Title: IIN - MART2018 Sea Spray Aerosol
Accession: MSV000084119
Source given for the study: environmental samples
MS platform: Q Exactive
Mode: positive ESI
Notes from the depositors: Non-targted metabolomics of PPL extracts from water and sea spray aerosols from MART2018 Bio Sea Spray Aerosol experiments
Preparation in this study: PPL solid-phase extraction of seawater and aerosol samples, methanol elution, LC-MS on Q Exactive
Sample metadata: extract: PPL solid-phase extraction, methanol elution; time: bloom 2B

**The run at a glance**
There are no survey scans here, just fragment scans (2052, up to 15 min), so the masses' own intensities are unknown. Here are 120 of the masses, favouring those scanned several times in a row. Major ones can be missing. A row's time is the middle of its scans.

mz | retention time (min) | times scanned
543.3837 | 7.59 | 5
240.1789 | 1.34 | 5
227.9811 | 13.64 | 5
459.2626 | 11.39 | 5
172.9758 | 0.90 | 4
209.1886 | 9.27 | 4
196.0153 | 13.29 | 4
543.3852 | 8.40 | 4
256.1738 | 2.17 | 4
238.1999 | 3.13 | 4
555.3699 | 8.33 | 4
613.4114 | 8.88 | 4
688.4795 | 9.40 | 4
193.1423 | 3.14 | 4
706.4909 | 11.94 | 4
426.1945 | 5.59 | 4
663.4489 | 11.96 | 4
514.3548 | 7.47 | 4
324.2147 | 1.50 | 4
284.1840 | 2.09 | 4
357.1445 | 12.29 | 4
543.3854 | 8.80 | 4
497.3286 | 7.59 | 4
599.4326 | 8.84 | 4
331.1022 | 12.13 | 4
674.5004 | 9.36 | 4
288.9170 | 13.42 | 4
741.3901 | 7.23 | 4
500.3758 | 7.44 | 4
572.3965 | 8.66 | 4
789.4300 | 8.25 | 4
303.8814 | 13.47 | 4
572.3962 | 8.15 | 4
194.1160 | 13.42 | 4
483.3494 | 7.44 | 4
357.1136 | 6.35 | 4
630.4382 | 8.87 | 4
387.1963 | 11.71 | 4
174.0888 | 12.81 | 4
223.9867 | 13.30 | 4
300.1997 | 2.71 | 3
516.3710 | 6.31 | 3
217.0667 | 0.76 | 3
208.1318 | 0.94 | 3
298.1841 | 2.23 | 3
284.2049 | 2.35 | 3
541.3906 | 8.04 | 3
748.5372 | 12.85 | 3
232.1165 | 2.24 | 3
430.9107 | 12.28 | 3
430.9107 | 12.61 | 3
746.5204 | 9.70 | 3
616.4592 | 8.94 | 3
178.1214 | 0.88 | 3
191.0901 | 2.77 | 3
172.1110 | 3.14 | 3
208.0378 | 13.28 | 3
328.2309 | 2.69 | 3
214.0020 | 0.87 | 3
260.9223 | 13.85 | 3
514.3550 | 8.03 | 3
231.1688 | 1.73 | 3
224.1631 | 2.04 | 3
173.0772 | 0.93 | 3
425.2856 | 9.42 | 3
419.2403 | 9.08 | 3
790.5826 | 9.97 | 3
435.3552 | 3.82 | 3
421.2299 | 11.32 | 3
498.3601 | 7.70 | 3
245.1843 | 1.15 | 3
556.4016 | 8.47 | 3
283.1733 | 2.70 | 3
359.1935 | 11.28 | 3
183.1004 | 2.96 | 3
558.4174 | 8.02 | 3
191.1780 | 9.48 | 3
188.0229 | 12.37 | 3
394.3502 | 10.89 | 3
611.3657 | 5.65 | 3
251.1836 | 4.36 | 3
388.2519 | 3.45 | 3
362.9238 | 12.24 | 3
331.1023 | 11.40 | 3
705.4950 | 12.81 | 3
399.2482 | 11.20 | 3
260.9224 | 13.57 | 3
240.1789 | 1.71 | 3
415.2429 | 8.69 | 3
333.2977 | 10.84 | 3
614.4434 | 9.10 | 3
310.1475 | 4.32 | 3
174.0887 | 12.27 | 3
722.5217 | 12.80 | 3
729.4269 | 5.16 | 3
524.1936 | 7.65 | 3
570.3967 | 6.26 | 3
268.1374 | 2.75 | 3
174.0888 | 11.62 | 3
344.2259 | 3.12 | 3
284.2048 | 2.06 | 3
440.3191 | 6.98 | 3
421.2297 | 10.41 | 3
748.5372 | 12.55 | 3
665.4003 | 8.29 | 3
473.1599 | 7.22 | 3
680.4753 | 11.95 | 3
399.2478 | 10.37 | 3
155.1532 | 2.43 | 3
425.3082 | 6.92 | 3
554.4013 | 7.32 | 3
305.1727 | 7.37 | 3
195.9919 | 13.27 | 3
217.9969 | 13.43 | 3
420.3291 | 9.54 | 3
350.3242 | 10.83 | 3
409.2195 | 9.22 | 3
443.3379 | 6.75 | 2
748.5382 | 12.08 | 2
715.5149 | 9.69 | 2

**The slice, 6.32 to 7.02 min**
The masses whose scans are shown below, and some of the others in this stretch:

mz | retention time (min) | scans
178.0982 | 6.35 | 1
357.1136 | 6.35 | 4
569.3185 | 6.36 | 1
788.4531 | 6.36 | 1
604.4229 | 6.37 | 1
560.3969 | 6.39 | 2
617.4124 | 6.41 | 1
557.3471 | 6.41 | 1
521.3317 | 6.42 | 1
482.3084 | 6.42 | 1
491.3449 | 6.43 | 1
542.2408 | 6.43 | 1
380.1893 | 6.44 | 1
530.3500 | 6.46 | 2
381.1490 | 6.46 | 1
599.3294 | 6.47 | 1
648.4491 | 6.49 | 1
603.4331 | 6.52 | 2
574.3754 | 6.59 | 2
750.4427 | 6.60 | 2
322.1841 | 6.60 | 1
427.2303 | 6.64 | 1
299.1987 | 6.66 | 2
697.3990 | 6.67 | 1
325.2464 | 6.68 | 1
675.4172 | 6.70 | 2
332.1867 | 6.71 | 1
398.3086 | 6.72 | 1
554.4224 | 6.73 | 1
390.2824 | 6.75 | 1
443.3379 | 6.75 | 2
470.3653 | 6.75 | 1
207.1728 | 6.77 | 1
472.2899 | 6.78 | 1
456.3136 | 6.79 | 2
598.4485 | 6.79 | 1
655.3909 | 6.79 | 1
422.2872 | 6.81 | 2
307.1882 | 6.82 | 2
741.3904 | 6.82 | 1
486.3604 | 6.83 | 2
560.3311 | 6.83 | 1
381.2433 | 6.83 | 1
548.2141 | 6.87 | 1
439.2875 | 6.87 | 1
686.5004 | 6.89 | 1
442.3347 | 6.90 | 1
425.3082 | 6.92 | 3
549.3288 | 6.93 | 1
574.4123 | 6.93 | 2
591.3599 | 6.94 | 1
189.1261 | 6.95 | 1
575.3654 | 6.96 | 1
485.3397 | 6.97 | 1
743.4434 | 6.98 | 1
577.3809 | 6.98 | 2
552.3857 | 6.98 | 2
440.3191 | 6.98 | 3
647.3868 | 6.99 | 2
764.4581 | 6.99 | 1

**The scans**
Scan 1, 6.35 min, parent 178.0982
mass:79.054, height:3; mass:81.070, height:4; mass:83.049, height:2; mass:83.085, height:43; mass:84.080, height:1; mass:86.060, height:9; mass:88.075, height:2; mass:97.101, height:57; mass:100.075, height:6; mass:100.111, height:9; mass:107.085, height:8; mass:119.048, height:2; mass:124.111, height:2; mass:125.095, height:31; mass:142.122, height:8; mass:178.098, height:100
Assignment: Tentatively 8-chlorooctanamide, NC(=O)CCCCCCCCl (C8H16ClNO, [M+H]+). (p = 0.64). Class: Fatty Acyls.
Candidates for C8H16ClNO [M+H]+, with the chance of each:
- 64% 8-chlorooctanamide, NC(=O)CCCCCCCCl
- 36% none of these
Peak formulas, by exact mass:
- 79.054 C6H7+
- 81.070 C6H9+
- 83.085 C6H11+ (loss of C2H6ClNO)
- 86.060 C4H8NO+ (loss of C4H9Cl)
- 97.101 C7H13+ (loss of CH4ClNO)
- 100.075 C5H10NO+ (loss of C3H7Cl)
- 100.111 C6H14N+ (loss of C2H3ClO)
- 142.122 C8H16NO+ (loss of HCl)
- 178.098 C8H17ClNO+ (precursor)

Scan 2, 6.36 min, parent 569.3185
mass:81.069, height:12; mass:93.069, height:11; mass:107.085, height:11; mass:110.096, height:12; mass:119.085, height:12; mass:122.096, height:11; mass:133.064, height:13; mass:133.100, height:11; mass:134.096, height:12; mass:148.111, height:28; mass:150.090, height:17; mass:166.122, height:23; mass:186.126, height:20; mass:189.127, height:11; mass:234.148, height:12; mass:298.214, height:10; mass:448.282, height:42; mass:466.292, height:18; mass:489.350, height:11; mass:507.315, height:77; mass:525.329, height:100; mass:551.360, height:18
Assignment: Ion formula probably C32H45N2O7+. (p = 0.61).
Peak formulas, by exact mass:
- 81.069 C6H9+
- 93.069 C7H9+
- 107.085 C8H11+
- 110.096 C7H12N+
- 119.085 C9H11+
- 122.096 C8H12N+
- 133.064 C9H9O+
- 133.100 C10H13+
- 134.096 C9H12N+
- 148.111 C10H14N+
- 150.090 C9H12NO+
- 166.122 C10H16NO+
- 186.126 C13H16N+
- 189.127 C13H17O+
- 234.148 C14H20NO2+
- 298.214 C20H28NO+
- 448.282 C29H38NO3+
- 466.292 C29H40NO4+
- 525.329 C31H45N2O5+ (loss of CO2)

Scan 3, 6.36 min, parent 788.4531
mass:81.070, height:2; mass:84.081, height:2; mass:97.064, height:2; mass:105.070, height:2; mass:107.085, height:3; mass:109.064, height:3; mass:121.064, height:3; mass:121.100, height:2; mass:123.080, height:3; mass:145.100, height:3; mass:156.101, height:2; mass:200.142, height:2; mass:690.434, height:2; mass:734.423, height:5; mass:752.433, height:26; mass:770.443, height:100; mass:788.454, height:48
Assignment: Likely formula C43H65NO12 ([M+H]+, ion C43H66NO12+). (p = 0.73).
Candidates for C43H65NO12 [M+H]+, with the chance of each:
- 12% C=C(CC12CC(C)CC(O1)C1OC3(CC1O2)NCC(C)CC3C)C1OC(O)(C(O)C2CC3OC4(CCC5(CC=CC(C(=O)O)O5)O4)C(C)CC3O2)C(C)CC1C (in silico)
- 8% C=CCC1C=C(C)CC(C)CC(O)C2OC(O)(C(=O)C(=O)N3CCCCC3C(=O)OC(C(C)=CC3CCC(O)C(OC)C3)C(C)C(O)CC1=O)C(C)CC2C=O
- 3% C=CCC1C=C(C)CC(C)CC(OC)C2OC(O)(C(=O)C(=O)N3CCCCC3C(=O)OC(C(C)=CC3CCC(O)C(=O)C3)C(C)C(O)CC1=O)C(C)CC2OC
- 77% none of these
Peak formulas, by exact mass:
- 734.423 C43H60NO9+ (loss of 3 H2O)
- 752.433 C43H62NO10+ (loss of 2 H2O)
- 770.443 C43H64NO11+ (loss of H2O)
- 788.454 C43H66NO12+ (precursor)

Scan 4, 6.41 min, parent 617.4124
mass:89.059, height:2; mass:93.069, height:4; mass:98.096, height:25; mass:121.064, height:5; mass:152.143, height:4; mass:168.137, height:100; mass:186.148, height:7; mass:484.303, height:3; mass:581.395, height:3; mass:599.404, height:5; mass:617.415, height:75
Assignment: Tentative formulas, best first: C35H57N2O7+ 0.85. If C35H57N2O7+: peaks explained: 186.148 C10H20NO2+, 168.137 C10H18NO+, 152.143 C10H18N+, 121.064 C8H9O+, 98.096 C6H12N+, 93.069 C7H9+.

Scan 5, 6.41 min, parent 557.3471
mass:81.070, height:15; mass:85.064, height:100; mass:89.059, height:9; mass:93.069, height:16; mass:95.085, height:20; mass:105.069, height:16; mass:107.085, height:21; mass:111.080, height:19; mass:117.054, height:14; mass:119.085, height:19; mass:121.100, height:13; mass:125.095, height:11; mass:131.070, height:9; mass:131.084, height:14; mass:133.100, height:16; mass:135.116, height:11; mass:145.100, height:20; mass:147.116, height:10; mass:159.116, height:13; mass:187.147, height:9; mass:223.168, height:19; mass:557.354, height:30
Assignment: Tentative formulas, best first: C30H53O7S+ 0.26. Low-mass fragments fit 159.116 C12H15+, 147.116 C11H15+, 145.100 C11H13+, 135.116 C10H15+, 133.100 C10H13+, 131.084 C10H11+, 131.070 C6H11O3+, 125.095 C8H13O+, 121.100 C9H13+, 119.085 C9H11+, 117.054 C5H9O3+, 111.080 C7H11O+, 107.085 C8H11+, 105.069 C8H9+, 95.085 C7H11+, 93.069 C7H9+, 89.059 C4H9O2+, 85.064 C5H9O+, 81.070 C6H9+.

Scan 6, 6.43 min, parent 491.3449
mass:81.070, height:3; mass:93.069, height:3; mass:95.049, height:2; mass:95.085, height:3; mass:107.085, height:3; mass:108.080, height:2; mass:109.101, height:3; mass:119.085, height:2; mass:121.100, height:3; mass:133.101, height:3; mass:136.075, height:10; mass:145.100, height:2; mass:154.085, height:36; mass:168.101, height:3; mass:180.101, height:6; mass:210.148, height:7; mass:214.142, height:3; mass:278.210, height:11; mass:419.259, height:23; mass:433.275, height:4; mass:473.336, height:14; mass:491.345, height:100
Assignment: Precursor loses H2O to 473.336. Low-mass fragments fit 168.101 C9H14NO2+, 154.085 C8H12NO2+, 145.100 C11H13+, 136.075 C8H10NO+, 133.101 C10H13+, 121.100 C9H13+, 119.085 C9H11+, 109.101 C8H13+, 108.080 C7H10N+, 107.085 C8H11+, 95.085 C7H11+, 95.049 C6H7O+, 93.069 C7H9+, 81.070 C6H9+. Often a marker: 136.075 (tyrosine immonium); isomers are possible.

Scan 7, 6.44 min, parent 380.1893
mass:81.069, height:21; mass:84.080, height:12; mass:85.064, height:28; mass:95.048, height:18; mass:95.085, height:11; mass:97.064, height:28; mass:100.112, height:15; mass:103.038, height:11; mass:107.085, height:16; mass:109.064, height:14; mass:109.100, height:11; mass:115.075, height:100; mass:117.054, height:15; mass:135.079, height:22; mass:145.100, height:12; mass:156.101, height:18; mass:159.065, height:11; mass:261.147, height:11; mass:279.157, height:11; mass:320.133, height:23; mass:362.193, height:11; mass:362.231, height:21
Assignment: Ion formula probably C16H30NO9+. This scan alone may not settle the call. (p = 0.85).
Peak formulas, by exact mass:
- 81.069 C6H9+
- 85.064 C5H9O+
- 95.048 C6H7O+
- 95.085 C7H11+
- 97.064 C6H9O+
- 103.038 C4H7O3+
- 107.085 C8H11+
- 109.064 C7H9O+
- 109.100 C8H13+
- 115.075 C6H11O2+
- 117.054 C5H9O3+
- 135.079 C9H11O+
- 145.100 C11H13+
- 156.101 C8H14NO2+
- 159.065 C7H11O4+
- 320.133 C13H22NO8+ (loss of C3H8O)

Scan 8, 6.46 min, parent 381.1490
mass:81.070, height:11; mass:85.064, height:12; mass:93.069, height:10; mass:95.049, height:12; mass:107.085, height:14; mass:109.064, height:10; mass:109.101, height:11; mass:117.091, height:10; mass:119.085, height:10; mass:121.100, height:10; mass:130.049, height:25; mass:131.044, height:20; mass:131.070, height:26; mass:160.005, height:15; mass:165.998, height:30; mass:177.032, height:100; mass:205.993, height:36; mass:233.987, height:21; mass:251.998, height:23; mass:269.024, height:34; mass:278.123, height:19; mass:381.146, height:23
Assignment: Ion formula probably C15H29N2O5S2+. (p = 0.61).
Peak formulas, by exact mass:
- 81.070 C6H9+
- 85.064 C5H9O+
- 93.069 C7H9+
- 95.049 C6H7O+
- 107.085 C8H11+
- 109.064 C7H9O+
- 109.101 C8H13+
- 117.091 C6H13O2+
- 119.085 C9H11+
- 121.100 C9H13+
- 130.049 C5H8NO3+
- 131.044 C4H7N2O3+
- 131.070 C6H11O3+
- 160.005 C5H6NO3S+
- 165.998 C4H8NO2S2+
- 205.993 C6H8NO3S2+
- 251.998 C7H10NO5S2+
- 269.024 C7H13N2O5S2+
- 278.123 C12H24NO2S2+
- 381.146 C15H29N2O5S2+ (precursor)

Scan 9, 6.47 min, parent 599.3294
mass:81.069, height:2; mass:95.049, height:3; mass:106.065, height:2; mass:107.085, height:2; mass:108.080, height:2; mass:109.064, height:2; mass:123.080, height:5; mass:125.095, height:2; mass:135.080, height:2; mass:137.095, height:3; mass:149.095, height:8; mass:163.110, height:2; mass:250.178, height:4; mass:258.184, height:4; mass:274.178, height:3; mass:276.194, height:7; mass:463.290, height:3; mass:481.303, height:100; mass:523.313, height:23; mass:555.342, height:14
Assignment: Tentative formulas, best first: C33H47N2O8+ 0.15. Low-mass fragments fit 149.095 C10H13O+.

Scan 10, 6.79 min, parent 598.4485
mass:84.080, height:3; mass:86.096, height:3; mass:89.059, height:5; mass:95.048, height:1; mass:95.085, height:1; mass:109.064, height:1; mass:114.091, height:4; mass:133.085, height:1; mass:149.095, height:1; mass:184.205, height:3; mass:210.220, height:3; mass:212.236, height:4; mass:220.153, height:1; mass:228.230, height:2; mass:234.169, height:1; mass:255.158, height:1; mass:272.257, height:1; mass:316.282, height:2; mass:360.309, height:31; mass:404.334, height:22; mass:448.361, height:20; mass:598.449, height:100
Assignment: Ion formula probably C30H64NO10+. This spectrum alone may not be enough to confirm it. (p = 0.68).
Peak formulas, by exact mass:
- 89.059 C4H9O2+
- 184.205 C12H26N+
- 210.220 C14H28N+
- 212.236 C14H30N+
- 228.230 C14H30NO+
- 272.257 C16H34NO2+
- 316.282 C18H38NO3+
- 360.309 C20H42NO4+
- 404.334 C22H46NO5+
- 448.361 C24H50NO6+
- 598.449 C30H64NO10+ (precursor)

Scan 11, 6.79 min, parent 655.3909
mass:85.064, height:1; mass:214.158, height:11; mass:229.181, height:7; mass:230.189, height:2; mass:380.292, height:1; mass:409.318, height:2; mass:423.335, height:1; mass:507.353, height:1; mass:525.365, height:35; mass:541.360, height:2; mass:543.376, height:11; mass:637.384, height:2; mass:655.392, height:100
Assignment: Tentative formulas, best first: C37H55N2O8+ 0.80. Top candidate: [M+H]+ of C37H54N2O8. If C37H55N2O8+: peaks explained: 543.376 C32H51N2O5+, 541.360 C32H49N2O5+, 525.365 C32H49N2O4+, 409.318 C27H41N2O+, 230.189 C16H24N+, 214.158 C15H20N+.

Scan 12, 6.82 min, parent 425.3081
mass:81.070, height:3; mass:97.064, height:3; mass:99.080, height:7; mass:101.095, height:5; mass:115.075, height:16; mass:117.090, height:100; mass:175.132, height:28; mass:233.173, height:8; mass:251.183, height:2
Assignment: Tentatively PPG (7), CC(O)COC(C)COC(C)COC(C)COC(C)COC(C)COC(C)CO (C21H44O8, [M+H]+). (p = 0.69).
Candidates for C21H44O8 [M+H]+, with the chance of each:
- 69% PPG (7), CC(O)COC(C)COC(C)COC(C)COC(C)COC(C)COC(C)CO
- 7% CC(O)COCC(C)OCC(C)OCC(C)OCC(C)OCC(C)OCC(C)O
- 6% OCCCOCCCOCCCOCCCOCCCOCCCOCCCO
- 18% none of these
Peak formulas, by exact mass:
- 99.080 C6H11O+
- 101.095 C6H13O+
- 115.075 C6H11O2+
- 117.090 C6H13O2+
- 175.132 C9H19O3+
- 233.173 C12H25O4+

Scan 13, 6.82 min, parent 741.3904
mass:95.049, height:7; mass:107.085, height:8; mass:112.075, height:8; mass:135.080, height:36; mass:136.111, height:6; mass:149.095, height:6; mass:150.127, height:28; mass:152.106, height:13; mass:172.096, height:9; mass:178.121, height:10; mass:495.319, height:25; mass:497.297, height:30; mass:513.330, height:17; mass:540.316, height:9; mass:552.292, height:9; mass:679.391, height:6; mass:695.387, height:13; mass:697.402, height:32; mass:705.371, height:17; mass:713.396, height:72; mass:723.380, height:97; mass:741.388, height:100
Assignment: Tentative formulas, best first: C40H57N2O11+ 0.79. Top candidate: [M+H]+ of C40H56N2O11. If C40H57N2O11+: assigned ions: 723.380 C40H55N2O10+, 713.396 C39H57N2O10+, 705.371 C40H53N2O9+, 697.402 C39H57N2O9+, 695.387 C39H55N2O9+, 679.391 C39H55N2O8+, 552.292 C32H42NO7+, 513.330 C30H45N2O5+, 497.297 C29H41N2O5+, 495.319 C30H43N2O4+, 178.121 C11H16NO+, 172.096 C8H14NO3+, 152.106 C9H14NO+, 150.127 C10H16N+, 149.095 C10H13O+, 136.111 C9H14N+, 135.080 C9H11O+, 112.075 C6H10NO+, 107.085 C8H11+, 95.049 C6H7O+. Precursor loses H2O to 723.380, CO to 713.396, 2 H2O to 705.371, CO2 to 697.402.

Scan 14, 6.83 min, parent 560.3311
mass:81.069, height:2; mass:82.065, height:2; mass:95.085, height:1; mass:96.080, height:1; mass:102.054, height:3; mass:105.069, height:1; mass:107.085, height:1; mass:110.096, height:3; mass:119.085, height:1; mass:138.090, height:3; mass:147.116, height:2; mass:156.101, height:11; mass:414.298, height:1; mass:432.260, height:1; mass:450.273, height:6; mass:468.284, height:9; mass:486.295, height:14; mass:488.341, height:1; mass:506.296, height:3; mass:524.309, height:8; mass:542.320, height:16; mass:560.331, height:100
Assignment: Tentative formulas, best first: C28H51NO8P+ 0.85; C33H47NNaO5+ 0.09. Top candidate: [M+H]+ of C28H50NO8P. If C28H51NO8P+: fragments: 542.320 C28H49NO7P+, 524.309 C28H47NO6P+, 486.295 C25H45NO6P+, 468.284 C25H43NO5P+, 450.273 C25H41NO4P+, 414.298 C26H40NO3+, 156.101 C8H14NO2+, 147.116 C11H15+, 138.090 C8H12NO+, 119.085 C9H11+, 110.096 C7H12N+, 107.085 C8H11+, 105.069 C8H9+, 102.054 C4H8NO2+, 96.080 C6H10N+, 95.085 C7H11+, 82.065 C5H8N+, 81.069 C6H9+. Precursor loses H2O to 542.320, 2 H2O to 524.309.

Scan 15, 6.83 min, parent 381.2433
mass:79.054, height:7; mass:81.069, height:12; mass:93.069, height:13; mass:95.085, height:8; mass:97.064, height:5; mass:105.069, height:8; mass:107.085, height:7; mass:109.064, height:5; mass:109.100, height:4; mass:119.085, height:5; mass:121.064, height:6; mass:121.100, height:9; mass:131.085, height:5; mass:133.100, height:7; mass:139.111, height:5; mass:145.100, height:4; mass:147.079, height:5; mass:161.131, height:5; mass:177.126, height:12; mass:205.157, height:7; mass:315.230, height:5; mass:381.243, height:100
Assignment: Tentative formulas, best first: C22H37O3S+ 0.56. If C22H37O3S+: fragments: 315.230 C21H31O2+, 205.157 C14H21O+, 177.126 C12H17O+, 161.131 C12H17+, 147.079 C10H11O+, 145.100 C11H13+, 139.111 C9H15O+, 133.100 C10H13+, 131.085 C10H11+, 121.100 C9H13+, 121.064 C8H9O+, 119.085 C9H11+, 109.100 C8H13+, 109.064 C7H9O+, 107.085 C8H11+, 105.069 C8H9+, 97.064 C6H9O+, 95.085 C7H11+, 93.069 C7H9+, 81.069 C6H9+, 79.054 C6H7+.

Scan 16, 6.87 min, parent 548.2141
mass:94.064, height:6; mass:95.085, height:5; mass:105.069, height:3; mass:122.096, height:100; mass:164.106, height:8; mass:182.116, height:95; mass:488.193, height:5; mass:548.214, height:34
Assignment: Tentative formulas, best first: C20H38NO16+ 0.61; C33H30N3O5+ 0.18; C24H40NO9P2+ 0.17. If C20H38NO16+: assigned product ions: 488.193 C18H34NO14+, 182.116 C10H16NO2+, 164.106 C10H14NO+, 122.096 C8H12N+, 95.085 C7H11+, 94.064 C6H8N+.

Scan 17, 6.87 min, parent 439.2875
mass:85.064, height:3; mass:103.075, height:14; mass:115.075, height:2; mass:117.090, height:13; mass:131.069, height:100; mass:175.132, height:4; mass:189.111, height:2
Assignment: Likely formula C21H42O9 ([M+H]+, ion C21H43O9+). (p = 0.86).
Candidates for C21H42O9 [M+H]+, with the chance of each:
- 15% CC(O)COC(C)COC(C)COC(C)COC(C)COC(C)COC(C)C(=O)O (in silico)
- 9% CC(O)COC(C)COC(C)COC(C)COC(C)COC(C)COCCC(=O)O
- 76% none of these
Peak formulas, by exact mass:
- 103.075 C5H11O2+
- 117.090 C6H13O2+
- 131.069 C6H11O3+

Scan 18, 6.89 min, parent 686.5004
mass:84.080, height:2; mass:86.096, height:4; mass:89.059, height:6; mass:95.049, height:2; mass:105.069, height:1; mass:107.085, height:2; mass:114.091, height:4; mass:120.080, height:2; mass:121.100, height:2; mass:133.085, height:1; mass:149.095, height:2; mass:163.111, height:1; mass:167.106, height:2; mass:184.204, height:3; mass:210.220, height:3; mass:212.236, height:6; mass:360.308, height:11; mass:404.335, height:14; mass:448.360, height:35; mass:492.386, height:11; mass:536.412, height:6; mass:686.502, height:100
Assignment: Ion formula probably C34H72NO12+. (p = 0.56).
Candidates for C34H71NO12 [M+H]+, with the chance of each:
- 13% CCCCCCCCCCN(CCOCCOCCOCCOCCOCCO)CCOCCOCCOCCOCCOCCO (in silico)
- 87% none of these
Peak formulas, by exact mass:
- 84.080 C5H10N+
- 86.096 C5H12N+
- 89.059 C4H9O2+
- 95.049 C6H7O+
- 107.085 C8H11+
- 114.091 C6H12NO+
- 120.080 C8H10N+
- 121.100 C9H13+
- 149.095 C10H13O+
- 167.106 C10H15O2+
- 184.204 C12H26N+
- 210.220 C14H28N+
- 212.236 C14H30N+
- 360.308 C20H42NO4+
- 404.335 C22H46NO5+
- 448.360 C24H50NO6+
- 492.386 C26H54NO7+
- 536.412 C28H58NO8+
- 686.502 C34H72NO12+ (precursor)

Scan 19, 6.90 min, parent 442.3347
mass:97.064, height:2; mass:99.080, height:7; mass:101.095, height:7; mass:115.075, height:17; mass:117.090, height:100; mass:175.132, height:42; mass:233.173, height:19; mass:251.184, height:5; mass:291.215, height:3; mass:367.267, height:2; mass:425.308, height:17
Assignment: Comes out with scan 12, and together they fit one molecule, C21H44O8, as [M+H]+ there and [M+NH4]+ here. Likely PPG (7), CC(O)COC(C)COC(C)COC(C)COC(C)COC(C)COC(C)CO (C21H44O8, [M+NH4]+). (p = 0.76).
Candidates for C21H44O8 [M+NH4]+, with the chance of each:
- 76% PPG (7), CC(O)COC(C)COC(C)COC(C)COC(C)COC(C)COC(C)CO
- 4% CC(O)COCC(C)OCC(C)OCC(C)OCC(C)OCC(C)OCC(C)O
- 20% none of these
Peak formulas, by exact mass:
- 99.080 C6H11O+
- 101.095 C6H13O+
- 115.075 C6H11O2+
- 117.090 C6H13O2+
- 175.132 C9H19O3+
- 233.173 C12H25O4+
- 251.184 C12H27O5+
- 425.308 C21H45O8+ (loss of NH3)

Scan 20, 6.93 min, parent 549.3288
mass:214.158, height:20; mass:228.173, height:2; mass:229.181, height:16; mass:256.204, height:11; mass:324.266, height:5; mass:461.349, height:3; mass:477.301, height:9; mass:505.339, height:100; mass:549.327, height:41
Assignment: Tentative formulas, best first: C33H45N2O5+ 0.68. Top candidate: [M+H]+ of C33H44N2O5. If C33H45N2O5+: assigned product ions: 505.339 C32H45N2O3+, 324.266 C23H34N+, 256.204 C18H26N+, 214.158 C15H20N+. Precursor loses CO2 to 505.339.

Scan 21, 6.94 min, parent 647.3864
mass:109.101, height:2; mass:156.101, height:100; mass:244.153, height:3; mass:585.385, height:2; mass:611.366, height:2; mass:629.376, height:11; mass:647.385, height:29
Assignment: Tentative formulas, best first: C35H55N2O9+ 0.61. Top candidate: [M+H]+ of C35H54N2O9. If C35H55N2O9+: fragment formulas: 629.376 C35H53N2O8+, 156.101 C8H14NO2+. Precursor loses H2O to 629.376.

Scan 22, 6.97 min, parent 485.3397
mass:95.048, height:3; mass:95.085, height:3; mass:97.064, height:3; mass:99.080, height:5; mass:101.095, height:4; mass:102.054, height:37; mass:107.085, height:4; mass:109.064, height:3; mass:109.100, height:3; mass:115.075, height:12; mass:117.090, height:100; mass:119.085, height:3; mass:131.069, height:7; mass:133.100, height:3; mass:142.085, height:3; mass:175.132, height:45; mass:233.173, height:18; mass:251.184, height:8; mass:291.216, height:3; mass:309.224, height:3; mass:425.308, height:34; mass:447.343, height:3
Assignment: Ion formula probably C22H49N2O9+. (p = 0.53).
Peak formulas, by exact mass:
- 99.080 C6H11O+
- 102.054 C4H8NO2+
- 115.075 C6H11O2+
- 117.090 C6H13O2+
- 131.069 C6H11O3+
- 175.132 C9H19O3+
- 233.173 C12H25O4+
- 251.184 C12H27O5+
- 425.308 C21H45O8+ (loss of CH4N2O)

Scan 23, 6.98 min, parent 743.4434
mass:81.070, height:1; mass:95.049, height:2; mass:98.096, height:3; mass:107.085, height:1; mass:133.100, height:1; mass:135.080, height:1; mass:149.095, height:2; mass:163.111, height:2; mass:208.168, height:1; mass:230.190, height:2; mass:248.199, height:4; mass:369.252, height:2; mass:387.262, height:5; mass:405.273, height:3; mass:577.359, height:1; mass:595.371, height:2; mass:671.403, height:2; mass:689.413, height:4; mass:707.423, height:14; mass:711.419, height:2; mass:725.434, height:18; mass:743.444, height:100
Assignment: Ion formula probably C41H63N2O10+. This scan alone may not settle the call. (p = 0.70).
Peak formulas, by exact mass:
- 81.070 C6H9+
- 95.049 C6H7O+
- 98.096 C6H12N+
- 107.085 C8H11+
- 133.100 C10H13+
- 135.080 C9H11O+
- 149.095 C10H13O+
- 163.111 C11H15O+
- 208.168 C13H22NO+
- 248.199 C16H26NO+
- 369.252 C23H33N2O2+
- 387.262 C23H35N2O3+
- 405.273 C23H37N2O4+
- 577.359 C35H49N2O5+
- 595.371 C35H51N2O6+
- 671.403 C41H55N2O6+
- 689.413 C41H57N2O7+ (loss of 3 H2O)
- 707.423 C41H59N2O8+ (loss of 2 H2O)
- 725.434 C41H61N2O9+ (loss of H2O)
- 743.444 C41H63N2O10+ (precursor)

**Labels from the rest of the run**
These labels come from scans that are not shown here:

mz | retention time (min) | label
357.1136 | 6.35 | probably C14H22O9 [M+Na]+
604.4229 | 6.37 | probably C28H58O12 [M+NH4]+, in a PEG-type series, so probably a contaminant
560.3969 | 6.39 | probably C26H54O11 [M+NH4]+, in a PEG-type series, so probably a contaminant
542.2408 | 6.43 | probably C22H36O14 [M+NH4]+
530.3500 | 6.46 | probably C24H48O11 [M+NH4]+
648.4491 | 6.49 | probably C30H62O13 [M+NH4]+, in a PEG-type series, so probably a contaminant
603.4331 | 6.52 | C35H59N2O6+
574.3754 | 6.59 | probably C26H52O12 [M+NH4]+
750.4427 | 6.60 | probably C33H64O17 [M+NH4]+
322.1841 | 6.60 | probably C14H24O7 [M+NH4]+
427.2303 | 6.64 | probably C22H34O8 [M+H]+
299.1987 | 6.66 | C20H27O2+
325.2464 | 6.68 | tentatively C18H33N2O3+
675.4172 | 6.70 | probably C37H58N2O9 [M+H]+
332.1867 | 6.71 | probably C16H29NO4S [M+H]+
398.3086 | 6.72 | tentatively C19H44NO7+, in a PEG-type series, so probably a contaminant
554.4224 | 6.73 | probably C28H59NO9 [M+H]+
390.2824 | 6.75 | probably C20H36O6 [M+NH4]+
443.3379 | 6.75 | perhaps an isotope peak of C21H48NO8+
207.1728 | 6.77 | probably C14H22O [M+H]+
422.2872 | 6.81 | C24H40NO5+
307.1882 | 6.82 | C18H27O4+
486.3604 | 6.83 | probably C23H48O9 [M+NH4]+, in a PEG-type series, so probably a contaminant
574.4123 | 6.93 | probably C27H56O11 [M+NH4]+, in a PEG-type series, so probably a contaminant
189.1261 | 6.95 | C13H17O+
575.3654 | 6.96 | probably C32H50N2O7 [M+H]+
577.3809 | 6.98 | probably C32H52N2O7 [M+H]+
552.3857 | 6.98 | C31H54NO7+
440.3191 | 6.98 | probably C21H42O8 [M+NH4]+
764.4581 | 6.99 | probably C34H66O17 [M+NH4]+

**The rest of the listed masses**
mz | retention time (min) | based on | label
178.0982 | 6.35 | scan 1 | tentatively 8-chlorooctanamide, C8H16ClNO [M+H]+
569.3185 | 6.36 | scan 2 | tentatively C32H45N2O7+
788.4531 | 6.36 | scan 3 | probably C43H65NO12 [M+H]+
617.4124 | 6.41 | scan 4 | unlabelled
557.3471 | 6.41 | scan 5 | unlabelled
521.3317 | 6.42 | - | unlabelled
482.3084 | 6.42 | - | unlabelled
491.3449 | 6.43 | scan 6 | unlabelled
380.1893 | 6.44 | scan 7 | tentatively C16H30NO9+
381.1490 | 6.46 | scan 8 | tentatively C15H29N2O5S2+
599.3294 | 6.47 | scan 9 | unlabelled
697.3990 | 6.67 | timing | probably [M+Na]+ of the molecule that gives 675.4172 (C37H58N2O9)
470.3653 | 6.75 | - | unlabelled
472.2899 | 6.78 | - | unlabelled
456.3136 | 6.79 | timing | probably [M+NH4]+ of the molecule that gives 439.2875 (C21H42O9)
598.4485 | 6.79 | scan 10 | tentatively C30H64NO10+
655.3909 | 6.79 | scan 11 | unlabelled
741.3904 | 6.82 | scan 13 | unlabelled
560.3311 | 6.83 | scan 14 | unlabelled
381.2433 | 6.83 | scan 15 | unlabelled
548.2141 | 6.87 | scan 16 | unlabelled
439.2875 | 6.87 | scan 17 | probably C21H42O9 [M+H]+
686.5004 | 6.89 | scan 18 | tentatively C34H72NO12+
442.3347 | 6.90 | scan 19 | likely PPG (7), C21H44O8 [M+NH4]+, usually a lab contaminant
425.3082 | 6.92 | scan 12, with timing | probably [M+H]+ of the molecule that gives 442.3347 (likely PPG (7)), usually a lab contaminant
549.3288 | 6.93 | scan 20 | unlabelled
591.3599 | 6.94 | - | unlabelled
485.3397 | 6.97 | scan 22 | tentatively C22H49N2O9+
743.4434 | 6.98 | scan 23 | tentatively C41H63N2O10+
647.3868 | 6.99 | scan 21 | unlabelled

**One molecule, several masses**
- At 6.70 min, 2 masses probably come from one molecule, C37H58N2O9: 675.4172 [M+H]+ and 697.3990 [M+Na]+.
- At 6.87 min, 2 masses probably come from one molecule, C21H42O9: 439.2875 [M+H]+ and 456.3136 [M+NH4]+.
- At 6.90 min, 2 masses probably come from one molecule, likely PPG (7) (C21H44O8), usually a lab contaminant: 442.3347 [M+NH4]+ and 425.3082 [M+H]+.